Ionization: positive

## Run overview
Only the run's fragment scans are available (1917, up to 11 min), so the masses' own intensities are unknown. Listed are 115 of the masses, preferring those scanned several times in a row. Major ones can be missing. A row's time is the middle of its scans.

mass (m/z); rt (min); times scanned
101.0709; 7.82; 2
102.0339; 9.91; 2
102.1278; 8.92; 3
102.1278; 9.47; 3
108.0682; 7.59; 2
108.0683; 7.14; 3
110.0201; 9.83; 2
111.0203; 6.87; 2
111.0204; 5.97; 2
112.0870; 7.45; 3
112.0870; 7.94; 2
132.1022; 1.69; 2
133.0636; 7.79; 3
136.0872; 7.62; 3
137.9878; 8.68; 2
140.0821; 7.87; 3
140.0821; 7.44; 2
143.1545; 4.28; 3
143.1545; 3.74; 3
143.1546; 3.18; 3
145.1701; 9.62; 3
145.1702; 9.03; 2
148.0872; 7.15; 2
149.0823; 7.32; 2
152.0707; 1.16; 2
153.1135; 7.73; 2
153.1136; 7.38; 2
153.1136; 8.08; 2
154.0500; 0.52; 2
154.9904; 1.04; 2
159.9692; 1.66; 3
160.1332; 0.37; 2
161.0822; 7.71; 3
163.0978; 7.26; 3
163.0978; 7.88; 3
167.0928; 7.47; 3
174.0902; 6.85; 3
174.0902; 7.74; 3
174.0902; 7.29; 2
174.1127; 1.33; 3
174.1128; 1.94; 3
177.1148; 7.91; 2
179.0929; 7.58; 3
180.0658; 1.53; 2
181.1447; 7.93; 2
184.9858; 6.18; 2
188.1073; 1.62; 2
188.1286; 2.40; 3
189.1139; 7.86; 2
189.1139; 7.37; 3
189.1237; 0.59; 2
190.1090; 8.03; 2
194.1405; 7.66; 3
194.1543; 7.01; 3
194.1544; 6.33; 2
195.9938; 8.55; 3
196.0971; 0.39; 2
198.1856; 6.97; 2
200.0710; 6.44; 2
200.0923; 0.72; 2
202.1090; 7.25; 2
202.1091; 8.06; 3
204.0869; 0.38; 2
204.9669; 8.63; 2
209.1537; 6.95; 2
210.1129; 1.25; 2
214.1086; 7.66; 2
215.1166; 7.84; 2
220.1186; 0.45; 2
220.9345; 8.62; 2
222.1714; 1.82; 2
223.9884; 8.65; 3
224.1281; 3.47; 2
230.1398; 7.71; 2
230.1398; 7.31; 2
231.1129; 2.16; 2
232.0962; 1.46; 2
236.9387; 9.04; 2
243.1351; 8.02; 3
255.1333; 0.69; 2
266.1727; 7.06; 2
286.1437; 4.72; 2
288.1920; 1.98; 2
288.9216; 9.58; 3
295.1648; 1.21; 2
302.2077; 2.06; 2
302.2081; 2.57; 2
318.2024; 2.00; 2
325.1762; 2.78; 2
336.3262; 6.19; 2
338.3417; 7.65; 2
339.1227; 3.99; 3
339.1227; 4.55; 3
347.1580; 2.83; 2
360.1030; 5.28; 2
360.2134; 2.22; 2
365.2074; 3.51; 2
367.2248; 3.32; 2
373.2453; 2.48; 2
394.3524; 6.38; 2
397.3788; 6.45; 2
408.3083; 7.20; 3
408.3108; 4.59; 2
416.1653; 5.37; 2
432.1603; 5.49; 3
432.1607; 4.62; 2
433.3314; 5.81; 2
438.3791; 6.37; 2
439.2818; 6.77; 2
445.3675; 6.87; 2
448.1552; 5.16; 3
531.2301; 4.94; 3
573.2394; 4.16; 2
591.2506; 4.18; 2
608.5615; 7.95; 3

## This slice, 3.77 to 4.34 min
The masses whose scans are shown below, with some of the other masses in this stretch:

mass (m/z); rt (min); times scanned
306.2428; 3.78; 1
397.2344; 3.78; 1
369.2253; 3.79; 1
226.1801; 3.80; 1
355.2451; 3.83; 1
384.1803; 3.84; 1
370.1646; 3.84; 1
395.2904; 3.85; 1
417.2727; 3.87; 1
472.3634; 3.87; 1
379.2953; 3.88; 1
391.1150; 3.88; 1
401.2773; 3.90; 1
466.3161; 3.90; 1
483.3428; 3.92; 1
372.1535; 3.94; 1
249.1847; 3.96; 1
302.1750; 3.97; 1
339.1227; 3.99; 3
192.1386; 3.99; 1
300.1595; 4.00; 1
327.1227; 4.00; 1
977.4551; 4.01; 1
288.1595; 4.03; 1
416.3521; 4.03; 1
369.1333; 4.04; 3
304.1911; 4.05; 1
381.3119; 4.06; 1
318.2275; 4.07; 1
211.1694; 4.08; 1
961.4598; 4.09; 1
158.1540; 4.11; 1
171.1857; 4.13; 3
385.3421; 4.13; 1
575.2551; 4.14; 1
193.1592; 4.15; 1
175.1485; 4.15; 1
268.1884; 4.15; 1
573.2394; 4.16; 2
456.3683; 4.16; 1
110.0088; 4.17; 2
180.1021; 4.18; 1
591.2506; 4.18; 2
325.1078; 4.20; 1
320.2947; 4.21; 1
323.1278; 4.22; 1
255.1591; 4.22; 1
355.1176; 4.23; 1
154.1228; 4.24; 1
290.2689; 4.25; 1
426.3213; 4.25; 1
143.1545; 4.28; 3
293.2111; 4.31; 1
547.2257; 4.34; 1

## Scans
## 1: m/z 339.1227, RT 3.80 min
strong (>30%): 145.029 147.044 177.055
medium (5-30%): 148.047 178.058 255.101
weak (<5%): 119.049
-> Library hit: Demethoxycurcumin; C20H18O5; [M+H]+; O(C)c1cc(C=CC(=O)CC(=O)C=Cc2ccc(O)cc2)ccc1O. Belongs to Phenylpropanoids and polyketides / Diarylheptanoids.
Peak assignments:
255.101 C16H15O3+ (loss of C4H4O2)
177.055 C10H9O3+ feruloyl acylium
147.044 C9H7O2+ coumaroyl acylium
145.029 C9H5O2+ (loss of C11H14O3)
119.049 C8H7O+ (piece *C=Cc1ccc(O)cc1)

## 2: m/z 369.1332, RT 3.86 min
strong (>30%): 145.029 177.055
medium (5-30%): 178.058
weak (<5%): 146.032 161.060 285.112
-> Putatively curcumin (C21H20O6, [M+H]+): c1(O)ccc(C=CC(=O)CC(=O)C=Cc2ccc(O)c(OC)c2)cc1OC Ambiguous: COc1cc(C=CC(=O)C=C(O)C=Cc2ccc(O)c(OC)c2)ccc1O fits too. Class: Diarylheptanoids.
Peak assignments:
177.055 C10H9O3+ (loss of C11H12O3)
161.060 C10H9O2+
145.029 C9H5O2+

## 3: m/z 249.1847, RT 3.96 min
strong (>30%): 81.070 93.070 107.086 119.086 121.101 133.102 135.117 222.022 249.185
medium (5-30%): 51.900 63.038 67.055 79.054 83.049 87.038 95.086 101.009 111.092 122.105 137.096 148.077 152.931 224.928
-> Composition C16H25O2+; not identified further. (p = 1.00).
Peak assignments:
249.185 C16H25O2+ (precursor)
137.096 C9H13O+ (loss of C7H12O)
135.117 C10H15+ (loss of C6H10O2)
133.102 C10H13+ (loss of C6H12O2)
121.101 C9H13+ (loss of C7H12O2)
119.086 C9H11+ (loss of C7H14O2)
107.086 C8H11+ (loss of C8H14O2)
95.086 C7H11+ (loss of C9H14O2)
93.070 C7H9+ (loss of C9H16O2)
83.049 C5H7O+ (loss of C11H18O)
81.070 C6H9+ (loss of C10H16O2)
79.054 C6H7+ (loss of C10H18O2)
67.055 C5H7+ (loss of C11H18O2)

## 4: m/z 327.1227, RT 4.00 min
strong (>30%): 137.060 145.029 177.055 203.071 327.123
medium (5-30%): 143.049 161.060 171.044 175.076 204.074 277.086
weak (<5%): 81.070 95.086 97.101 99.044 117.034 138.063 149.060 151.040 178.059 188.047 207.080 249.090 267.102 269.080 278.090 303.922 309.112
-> Composition C19H19O5+; not identified further. (p = 1.00). Likely class: Cinnamic acids and derivatives.
Peak assignments:
327.123 C19H19O5+ (precursor)
309.112 C19H17O4+ (loss of H2O)
277.086 C18H13O3+
269.080 C16H13O4+ (loss of C3H6O)
267.102 C17H15O3+ (loss of C2H4O2)
207.080 C15H11O+ (loss of C4H8O4)
203.071 C12H11O3+ (loss of C7H8O2)
177.055 C10H9O3+ (loss of C9H10O2)
175.076 C11H11O2+ (loss of C8H8O3)
171.044 C11H7O2+ (loss of C8H12O3)
161.060 C10H9O2+ (loss of C9H10O3)
151.040 C8H7O3+ (loss of C11H12O2)
149.060 C9H9O2+ (loss of C10H10O3)
145.029 C9H5O2+ (loss of C10H14O3)
143.049 C10H7O+ (loss of C9H12O4)
137.060 C8H9O2+ (loss of C11H10O3)
117.034 C8H5O+
99.044 C5H7O2+
97.101 C7H13+
95.086 C7H11+
81.070 C6H9+

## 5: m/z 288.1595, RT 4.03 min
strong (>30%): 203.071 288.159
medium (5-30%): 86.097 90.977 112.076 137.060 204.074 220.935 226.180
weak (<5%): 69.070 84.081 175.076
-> Composition C17H22NO3+; not identified further. (p = 1.00). Likely class: Phenols.
Peak assignments:
288.159 C17H22NO3+ (precursor)
203.071 C12H11O3+ (loss of C5H11N)
137.060 C8H9O2+ (loss of C9H13NO)
112.076 C6H10NO+ (loss of C11H12O2)
86.097 C5H12N+
84.081 C5H10N+
69.070 C5H9+

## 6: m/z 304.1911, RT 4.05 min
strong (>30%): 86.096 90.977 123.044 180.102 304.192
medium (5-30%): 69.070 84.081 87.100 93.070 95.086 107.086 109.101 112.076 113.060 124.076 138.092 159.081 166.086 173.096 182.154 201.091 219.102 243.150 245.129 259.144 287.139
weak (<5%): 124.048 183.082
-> Composition C18H26NO3+; not identified further. (p = 1.00).
Peak assignments:
304.192 C18H26NO3+ (precursor)
219.102 C13H15O3+ (loss of C5H11N)
201.091 C13H13O2+ (loss of C5H13NO)
182.154 C11H20NO+ (loss of C7H6O2)
180.102 C10H14NO2+ (loss of C8H12O)
173.096 C12H13O+ (loss of C6H13NO2)
166.086 C9H12NO2+ (loss of C9H14O)
159.081 C11H11O+ (loss of C7H15NO2)
138.092 C8H12NO+ (loss of C10H14O2)
124.076 C7H10NO+ (loss of C11H16O2)
123.044 C7H7O2+ (loss of C11H19NO)
113.060 C6H9O2+ (loss of C12H17NO)
112.076 C6H10NO+ (loss of C12H16O2)
109.101 C8H13+ (loss of C10H13NO3)
107.086 C8H11+ (loss of C10H15NO3)
95.086 C7H11+
93.070 C7H9+
86.096 C5H12N+
84.081 C5H10N+
69.070 C5H9+

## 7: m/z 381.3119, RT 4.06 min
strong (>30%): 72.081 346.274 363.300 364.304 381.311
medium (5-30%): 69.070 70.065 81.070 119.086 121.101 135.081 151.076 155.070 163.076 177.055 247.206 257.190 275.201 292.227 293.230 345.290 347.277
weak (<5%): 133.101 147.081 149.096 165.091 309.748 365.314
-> Ion C22H41N2O3+, likely [M+H]+ of C22H40N2O3; structure open. (p = 0.92).
Peak assignments:
381.311 C22H41N2O3+ (precursor)
363.300 C22H39N2O2+ (loss of H2O)
346.274 C22H36NO2+ (loss of H2O + NH3)
345.290 C22H37N2O+ (loss of 2 H2O)
292.227 C18H30NO2+ (loss of C4H11NO)
247.206 C17H27O+ (loss of C5H14N2O2)
177.055 C10H9O3+
165.091 C10H13O2+
163.076 C10H11O2+
155.070 C8H11O3+
151.076 C9H11O2+
149.096 C10H13O+
135.081 C9H11O+
133.101 C10H13+
121.101 C9H13+
119.086 C9H11+
81.070 C6H9+
72.081 C4H10N+
70.065 C4H8N+
69.070 C5H9+

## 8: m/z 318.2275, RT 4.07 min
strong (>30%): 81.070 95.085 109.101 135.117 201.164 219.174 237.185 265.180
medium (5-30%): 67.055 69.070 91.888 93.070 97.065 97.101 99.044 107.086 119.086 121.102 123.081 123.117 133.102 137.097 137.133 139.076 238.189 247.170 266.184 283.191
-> Ion C16H32NO5+, likely [M+NH4]+ of C16H28O5; structure open. (p = 0.97).
Peak assignments:
283.191 C16H27O4+ (loss of H2O + NH3)
265.180 C16H25O3+ (loss of 2 H2O + NH3)
247.170 C16H23O2+
237.185 C15H25O2+
219.174 C15H23O+
201.164 C15H21+
139.076 C8H11O2+
137.133 C10H17+ (loss of C6H15NO5)
137.097 C9H13O+
135.117 C10H15+
133.102 C10H13+
123.117 C9H15+ (loss of C7H17NO5)
123.081 C8H11O+
121.102 C9H13+
119.086 C9H11+
109.101 C8H13+
107.086 C8H11+
99.044 C5H7O2+
97.101 C7H13+
97.065 C6H9O+
95.085 C7H11+
93.070 C7H9+
81.070 C6H9+
69.070 C5H9+
67.055 C5H7+

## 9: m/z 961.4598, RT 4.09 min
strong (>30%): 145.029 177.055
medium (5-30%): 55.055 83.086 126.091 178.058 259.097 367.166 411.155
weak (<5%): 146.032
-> Small ions: 126.091 C7H12NO+, 83.086 C6H11+, 55.055 C4H7+. Formula: undetermined. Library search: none.

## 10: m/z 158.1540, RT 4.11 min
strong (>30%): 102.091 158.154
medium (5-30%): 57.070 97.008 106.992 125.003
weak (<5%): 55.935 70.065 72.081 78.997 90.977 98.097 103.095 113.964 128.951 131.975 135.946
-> Composition C9H20NO+; not identified further. (p = 1.00).
Peak assignments:
158.154 C9H20NO+ (precursor)
102.091 C5H12NO+ (loss of C4H8)
98.097 C6H12N+ (loss of C3H8O)
72.081 C4H10N+ (loss of C5H10O)
57.070 C4H9+ (loss of C5H11NO)

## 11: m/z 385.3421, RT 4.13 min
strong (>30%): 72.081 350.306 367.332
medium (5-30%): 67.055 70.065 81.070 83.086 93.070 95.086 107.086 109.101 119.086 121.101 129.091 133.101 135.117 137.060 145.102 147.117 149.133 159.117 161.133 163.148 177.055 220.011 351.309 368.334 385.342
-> Ion C22H45N2O3+, likely [M+H]+ of C22H44N2O3; structure open. (p = 0.93).
Peak assignments:
385.342 C22H45N2O3+ (precursor)
367.332 C22H43N2O2+ (loss of H2O)
350.306 C22H40NO2+ (loss of H2O + NH3)
163.148 C12H19+
161.133 C12H17+
159.117 C12H15+
149.133 C11H17+
147.117 C11H15+
145.102 C11H13+
137.060 C8H9O2+
135.117 C10H15+
133.101 C10H13+
129.091 C7H13O2+
121.101 C9H13+
119.086 C9H11+
109.101 C8H13+
107.086 C8H11+
95.086 C7H11+
93.070 C7H9+
83.086 C6H11+
81.070 C6H9+
72.081 C4H10N+
70.065 C4H8N+
67.055 C5H7+

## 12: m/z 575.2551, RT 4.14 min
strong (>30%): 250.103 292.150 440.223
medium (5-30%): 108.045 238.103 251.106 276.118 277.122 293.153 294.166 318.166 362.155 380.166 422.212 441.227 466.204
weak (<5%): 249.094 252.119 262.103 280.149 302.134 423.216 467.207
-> Formula C33H35FN2O6, ion [M+H]+. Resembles para-Hydroxyatorvastatin (CC(C)c1c(C(=O)Nc2ccc(O)cc2)c(-c2ccccc2)c(-c2ccc(F)cc2)n1CCC(O)CC(O)CC(=O)O) but not peak for peak; possibly an isomer. Alternative with the same formula: ortho-Hydroxyatorvastatin (CC(C)c1c(C(=O)Nc2ccccc2O)c(-c2ccccc2)c(-c2ccc(F)cc2)n1CCC(O)CC(O)CC(=O)O).
Peak assignments:
466.204 C27H29FNO5+ (loss of C6H7NO)
318.166 C22H21FN+
302.134 C21H17FN+
294.166 C20H21FN+
292.150 C20H19FN+
280.149 C19H19FN+
276.118 C19H15FN+
262.103 C18H13FN+
252.119 C17H15FN+
250.103 C17H13FN+
238.103 C16H13FN+
108.045 C6H6NO+

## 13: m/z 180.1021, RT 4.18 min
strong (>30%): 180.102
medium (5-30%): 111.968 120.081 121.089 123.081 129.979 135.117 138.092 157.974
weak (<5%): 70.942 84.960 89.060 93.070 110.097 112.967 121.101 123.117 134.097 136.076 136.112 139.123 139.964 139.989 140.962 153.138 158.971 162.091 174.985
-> Composition C10H14NO2+; not identified further. (p = 1.00).
Peak assignments:
180.102 C10H14NO2+ (precursor)
162.091 C10H12NO+ (loss of H2O)
138.092 C8H12NO+ (loss of C2H2O)
136.112 C9H14N+ (loss of CO2)
136.076 C8H10NO+ (loss of C2H4O)
134.097 C9H12N+ (loss of CH2O2)
123.081 C8H11O+ (loss of C2H3NO)
121.101 C9H13+ (loss of CHNO2)
121.089 C8H11N+•
120.081 C8H10N+ (loss of C2H4O2)
110.097 C7H12N+ (loss of C3H2O2)
93.070 C7H9+ (loss of C3H5NO2)

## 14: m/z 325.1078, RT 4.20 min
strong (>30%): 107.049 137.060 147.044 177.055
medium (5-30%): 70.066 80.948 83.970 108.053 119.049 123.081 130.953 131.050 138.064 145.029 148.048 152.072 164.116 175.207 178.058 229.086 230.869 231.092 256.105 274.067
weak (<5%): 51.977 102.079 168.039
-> Small ions: 137.060 C8H9O2+, 123.081 C8H11O+, 107.049 C7H7O+. Formula: undetermined. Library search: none.

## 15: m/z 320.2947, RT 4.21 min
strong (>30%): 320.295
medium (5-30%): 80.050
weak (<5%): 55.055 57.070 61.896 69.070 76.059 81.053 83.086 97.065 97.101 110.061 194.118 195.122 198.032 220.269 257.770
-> Ion C21H38NO+, likely [M]+ of C21H38NO; structure open. (p = 0.83). Likely class: Pyridines and derivatives.
Candidates for C21H38NO [M]+, with the chance of each:
0.16 16-pyridin-1-ium-1-ylhexadecan-1-ol, OCCCCCCCCCCCCCCCC[n+]1ccccc1
0.84 other
Peak assignments:
320.295 C21H38NO+ (precursor)
97.101 C7H13+
97.065 C6H9O+
83.086 C6H11+
80.050 C5H6N+
69.070 C5H9+
57.070 C4H9+
55.055 C4H7+

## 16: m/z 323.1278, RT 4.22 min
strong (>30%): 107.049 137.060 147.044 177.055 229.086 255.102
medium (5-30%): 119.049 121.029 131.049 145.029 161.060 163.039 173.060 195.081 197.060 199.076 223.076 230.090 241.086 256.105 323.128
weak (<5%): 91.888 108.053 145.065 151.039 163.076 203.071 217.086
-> Ion C20H19O4+, likely [M+H]+ of C20H18O4; structure open. (p = 0.84).
Peak assignments:
323.128 C20H19O4+ (precursor)
255.102 C16H15O3+ (loss of C4H4O)
241.086 C15H13O3+ (loss of C5H6O)
229.086 C14H13O3+ (loss of C6H6O)
223.076 C15H11O2+ (loss of C5H8O2)
217.086 C13H13O3+ (loss of C7H6O)
203.071 C12H11O3+ (loss of C8H8O)
199.076 C13H11O2+ (loss of C7H8O2)
197.060 C13H9O2+ (loss of C7H10O2)
195.081 C14H11O+ (loss of C6H8O3)
177.055 C10H9O3+ (loss of C10H10O)
173.060 C11H9O2+ (loss of C9H10O2)
163.039 C9H7O3+ (loss of C11H12O)
161.060 C10H9O2+ (loss of C10H10O2)
151.039 C8H7O3+ (loss of C12H12O)
147.044 C9H7O2+ (loss of C11H12O2)
145.065 C10H9O+ (loss of C10H10O3)
145.029 C9H5O2+ (loss of C11H14O2)
137.060 C8H9O2+ (loss of C12H10O2)
131.049 C9H7O+ (loss of C11H12O3)
121.029 C7H5O2+
119.049 C8H7O+
107.049 C7H7O+

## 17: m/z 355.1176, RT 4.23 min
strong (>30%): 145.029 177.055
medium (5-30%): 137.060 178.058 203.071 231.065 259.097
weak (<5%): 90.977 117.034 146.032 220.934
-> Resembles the [M+H]+ spectrum of 4-Caffeoyl-5-feruloylquinic acid (COc1cc(C=CC(=O)OC2CC(O)(C(=O)O)CC(O)C2OC(=O)C=Cc2ccc(O)c(O)c2)ccc1O, m/z 531.1497); the precursor differs by -C6H8O6. That gives C20H18O6 ([M+H]+). The formula is firmer than the structure.
Peak assignments:
177.055 C10H9O3+ (loss of C10H10O3)
145.029 C9H5O2+
117.034 C8H5O+

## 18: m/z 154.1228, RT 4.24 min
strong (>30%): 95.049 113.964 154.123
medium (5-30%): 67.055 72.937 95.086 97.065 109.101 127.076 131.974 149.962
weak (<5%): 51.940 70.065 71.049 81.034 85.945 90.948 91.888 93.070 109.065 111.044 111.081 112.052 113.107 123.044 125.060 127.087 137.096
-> Tentative composition C9H16NO+.

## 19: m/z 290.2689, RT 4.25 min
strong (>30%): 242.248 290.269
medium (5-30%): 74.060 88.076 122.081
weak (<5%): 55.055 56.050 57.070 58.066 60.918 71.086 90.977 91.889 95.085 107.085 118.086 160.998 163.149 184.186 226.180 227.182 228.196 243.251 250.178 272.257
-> Ion C16H36NO3+, likely [M+H]+ of C16H35NO3; structure open. (p = 0.88). Likely class: Organonitrogen compounds.
Candidates for C16H35NO3 [M+H]+, with the chance of each:
0.49 N,N-bis(2-hydroxyethyl)dodecan-1-amine oxide, CCCCCCCCCCCC[N+]([O-])(CCO)CCO
0.51 other
Peak assignments:
290.269 C16H36NO3+ (precursor)
242.248 C15H32NO+ (loss of CH4O2)
228.196 C13H26NO2+
122.081 C4H12NO3+ (loss of C12H24)
118.086 C5H12NO2+ (loss of C11H24O)
107.085 C8H11+
95.085 C7H11+
88.076 C4H10NO+
74.060 C3H8NO+
71.086 C5H11+
58.066 C3H8N+
57.070 C4H9+
56.050 C3H6N+
55.055 C4H7+

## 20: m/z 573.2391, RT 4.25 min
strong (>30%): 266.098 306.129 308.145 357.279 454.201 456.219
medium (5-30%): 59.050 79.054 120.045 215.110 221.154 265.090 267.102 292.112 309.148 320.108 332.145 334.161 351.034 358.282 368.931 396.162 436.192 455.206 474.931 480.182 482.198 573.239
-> Ion C33H34FN2O6+, likely [M+H]+ of C33H33FN2O6; structure open. (p = 0.74).
Candidates for C33H33FN2O6 [M+H]+, with the chance of each:
0.06 CC(C)c1c(C(=O)Nc2ccccc2)c(-c2cccc(O)c2)c(-c2ccc(F)cc2)n1CCC(=O)CC(O)CC(=O)O (in silico)
0.05 CC(C)c1c(C(=O)Nc2ccccc2)c(-c2ccccc2O)c(-c2ccc(F)cc2)n1CCC(=O)CC(O)CC(=O)O (in silico)
0.89 other
Peak assignments:
573.239 C33H34FN2O6+ (precursor)
454.201 C29H28NO4+ (loss of C4H6FNO2)
334.161 C22H21FNO+
308.145 C20H19FNO+
306.129 C20H17FNO+
292.112 C22H14N+
266.098 C17H13FNO+
221.154 C14H21O2+
120.045 C7H6NO+
59.050 C3H7O+

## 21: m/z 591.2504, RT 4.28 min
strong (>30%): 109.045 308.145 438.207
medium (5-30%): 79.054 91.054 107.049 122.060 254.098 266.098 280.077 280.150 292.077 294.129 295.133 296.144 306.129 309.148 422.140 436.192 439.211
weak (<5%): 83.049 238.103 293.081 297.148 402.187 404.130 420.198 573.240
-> Ion C33H36FN2O7+, likely [M+H]+ of C33H35FN2O7; structure open. (p = 0.96).
Peak assignments:
573.240 C33H34FN2O6+ (loss of H2O)
422.140 C24H21FNO5+ (loss of C9H15NO2)
404.130 C24H19FNO4+ (loss of C9H17NO3)
402.187 C26H25FNO2+ (loss of C7H11NO5)
306.129 C20H17FNO+
280.150 C19H19FN+
280.077 C17H11FNO2+
266.098 C17H13FNO+
238.103 C16H13FN+
109.045 C7H6F+
107.049 C7H7O+
91.054 C7H7+
83.049 C5H7O+
79.054 C6H7+

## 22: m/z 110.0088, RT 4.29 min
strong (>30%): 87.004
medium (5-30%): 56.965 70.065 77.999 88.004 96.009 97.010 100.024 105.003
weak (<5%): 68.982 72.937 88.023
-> Reads as magnesium adduct ion (MgC3H4NO2+). (p = 0.94)

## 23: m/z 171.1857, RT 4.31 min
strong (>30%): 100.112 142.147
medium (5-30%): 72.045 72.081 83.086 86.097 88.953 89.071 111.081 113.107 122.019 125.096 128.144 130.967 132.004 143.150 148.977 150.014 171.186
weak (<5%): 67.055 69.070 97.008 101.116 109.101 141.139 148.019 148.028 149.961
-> Ion C10H23N2+, likely [M+H]+ of C10H22N2; structure open. (p = 0.83).
Peak assignments:
171.186 C10H23N2+ (precursor)
141.139 C8H17N2+ (loss of C2H6)
128.144 C8H18N+ (loss of C2H5N)
113.107 C6H13N2+ (loss of C4H10)
100.112 C6H14N+ (loss of C4H9N)
86.097 C5H12N+ (loss of C5H11N)
83.086 C6H11+ (loss of C4H12N2)
72.081 C4H10N+ (loss of C6H13N)
69.070 C5H9+ (loss of C5H14N2)

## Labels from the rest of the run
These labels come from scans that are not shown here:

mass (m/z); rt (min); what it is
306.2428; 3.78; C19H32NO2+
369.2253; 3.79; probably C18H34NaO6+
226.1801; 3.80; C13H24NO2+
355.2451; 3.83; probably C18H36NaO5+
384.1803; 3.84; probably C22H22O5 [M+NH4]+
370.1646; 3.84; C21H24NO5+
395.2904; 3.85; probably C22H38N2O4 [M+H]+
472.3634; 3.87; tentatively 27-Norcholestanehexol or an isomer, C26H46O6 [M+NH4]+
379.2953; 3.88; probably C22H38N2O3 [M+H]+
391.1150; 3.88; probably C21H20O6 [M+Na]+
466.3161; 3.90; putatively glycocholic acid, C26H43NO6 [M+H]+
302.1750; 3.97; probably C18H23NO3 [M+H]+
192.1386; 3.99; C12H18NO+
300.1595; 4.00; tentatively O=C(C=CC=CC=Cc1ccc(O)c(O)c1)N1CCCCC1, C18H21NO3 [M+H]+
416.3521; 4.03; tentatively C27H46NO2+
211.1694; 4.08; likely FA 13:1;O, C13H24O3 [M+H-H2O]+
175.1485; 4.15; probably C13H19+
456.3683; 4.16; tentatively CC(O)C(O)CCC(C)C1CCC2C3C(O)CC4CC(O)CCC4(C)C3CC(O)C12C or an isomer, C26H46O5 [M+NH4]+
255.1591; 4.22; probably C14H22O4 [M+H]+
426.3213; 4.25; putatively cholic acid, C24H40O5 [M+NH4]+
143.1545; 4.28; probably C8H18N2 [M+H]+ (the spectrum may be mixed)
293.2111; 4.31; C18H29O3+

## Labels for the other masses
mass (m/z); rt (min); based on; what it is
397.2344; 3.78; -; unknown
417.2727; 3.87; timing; probably [M+Na]+ of the molecule that gives 395.2904 (C22H38N2O4)
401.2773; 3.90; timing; probably [M+Na]+ of the molecule that gives 379.2953 (C22H38N2O3)
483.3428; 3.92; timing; probably [M+NH4]+ of the molecule that gives 466.3161 (putatively glycocholic acid)
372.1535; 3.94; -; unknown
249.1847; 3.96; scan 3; C16H25O2+
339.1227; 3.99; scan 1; putatively Demethoxycurcumin, C20H18O5 [M+H]+
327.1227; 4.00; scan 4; C19H19O5+
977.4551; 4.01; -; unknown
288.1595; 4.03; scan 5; C17H22NO3+
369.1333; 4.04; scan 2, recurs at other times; putatively curcumin or an isomer, C21H20O6 [M+H]+ (perhaps background, or a peak's tail)
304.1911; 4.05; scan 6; C18H26NO3+
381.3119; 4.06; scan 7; probably C22H40N2O3 [M+H]+
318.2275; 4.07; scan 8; probably C16H28O5 [M+NH4]+
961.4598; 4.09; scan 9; unknown
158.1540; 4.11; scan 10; C9H20NO+
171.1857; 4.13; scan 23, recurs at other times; probably C10H22N2 [M+H]+ (perhaps background, or a peak's tail)
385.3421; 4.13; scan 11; probably C22H44N2O3 [M+H]+
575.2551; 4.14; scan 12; tentatively para-Hydroxyatorvastatin or an isomer, C33H35FN2O6 [M+H]+
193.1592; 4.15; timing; probably [M+H-2H2O]+ of the molecule that gives 211.1694 (likely FA 13:1;O)
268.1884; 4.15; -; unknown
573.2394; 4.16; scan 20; probably C33H33FN2O6 [M+H]+
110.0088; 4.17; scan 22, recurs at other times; probably a magnesium adduct ion (perhaps background, or a peak's tail)
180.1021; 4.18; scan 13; C10H14NO2+
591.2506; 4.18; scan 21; probably C33H35FN2O7 [M+H]+
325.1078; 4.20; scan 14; unknown
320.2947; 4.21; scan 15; probably C21H38NO [M]+
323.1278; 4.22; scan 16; probably C20H18O4 [M+H]+
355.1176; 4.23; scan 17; probably C20H18O6 [M+H]+
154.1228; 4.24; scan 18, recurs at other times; tentatively C9H16NO+ (perhaps background, or a peak's tail)
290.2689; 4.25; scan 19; probably C16H35NO3 [M+H]+
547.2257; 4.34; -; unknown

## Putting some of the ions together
- At 3.85 min, 2 masses probably come from one molecule, C22H38N2O4: 395.2904 [M+H]+ and 417.2727 [M+Na]+.
- At 3.88 min, 2 masses probably come from one molecule, C22H38N2O3: 379.2953 [M+H]+ and 401.2773 [M+Na]+.
- At 3.90 min, 2 masses probably come from one molecule, putatively glycocholic acid (C26H43NO6): 466.3161 [M+H]+ and 483.3428 [M+NH4]+.
- At 4.08 min, 2 masses probably come from one molecule, likely FA 13:1;O (C13H24O3): 211.1694 [M+H-H2O]+ and 193.1592 [M+H-2H2O]+.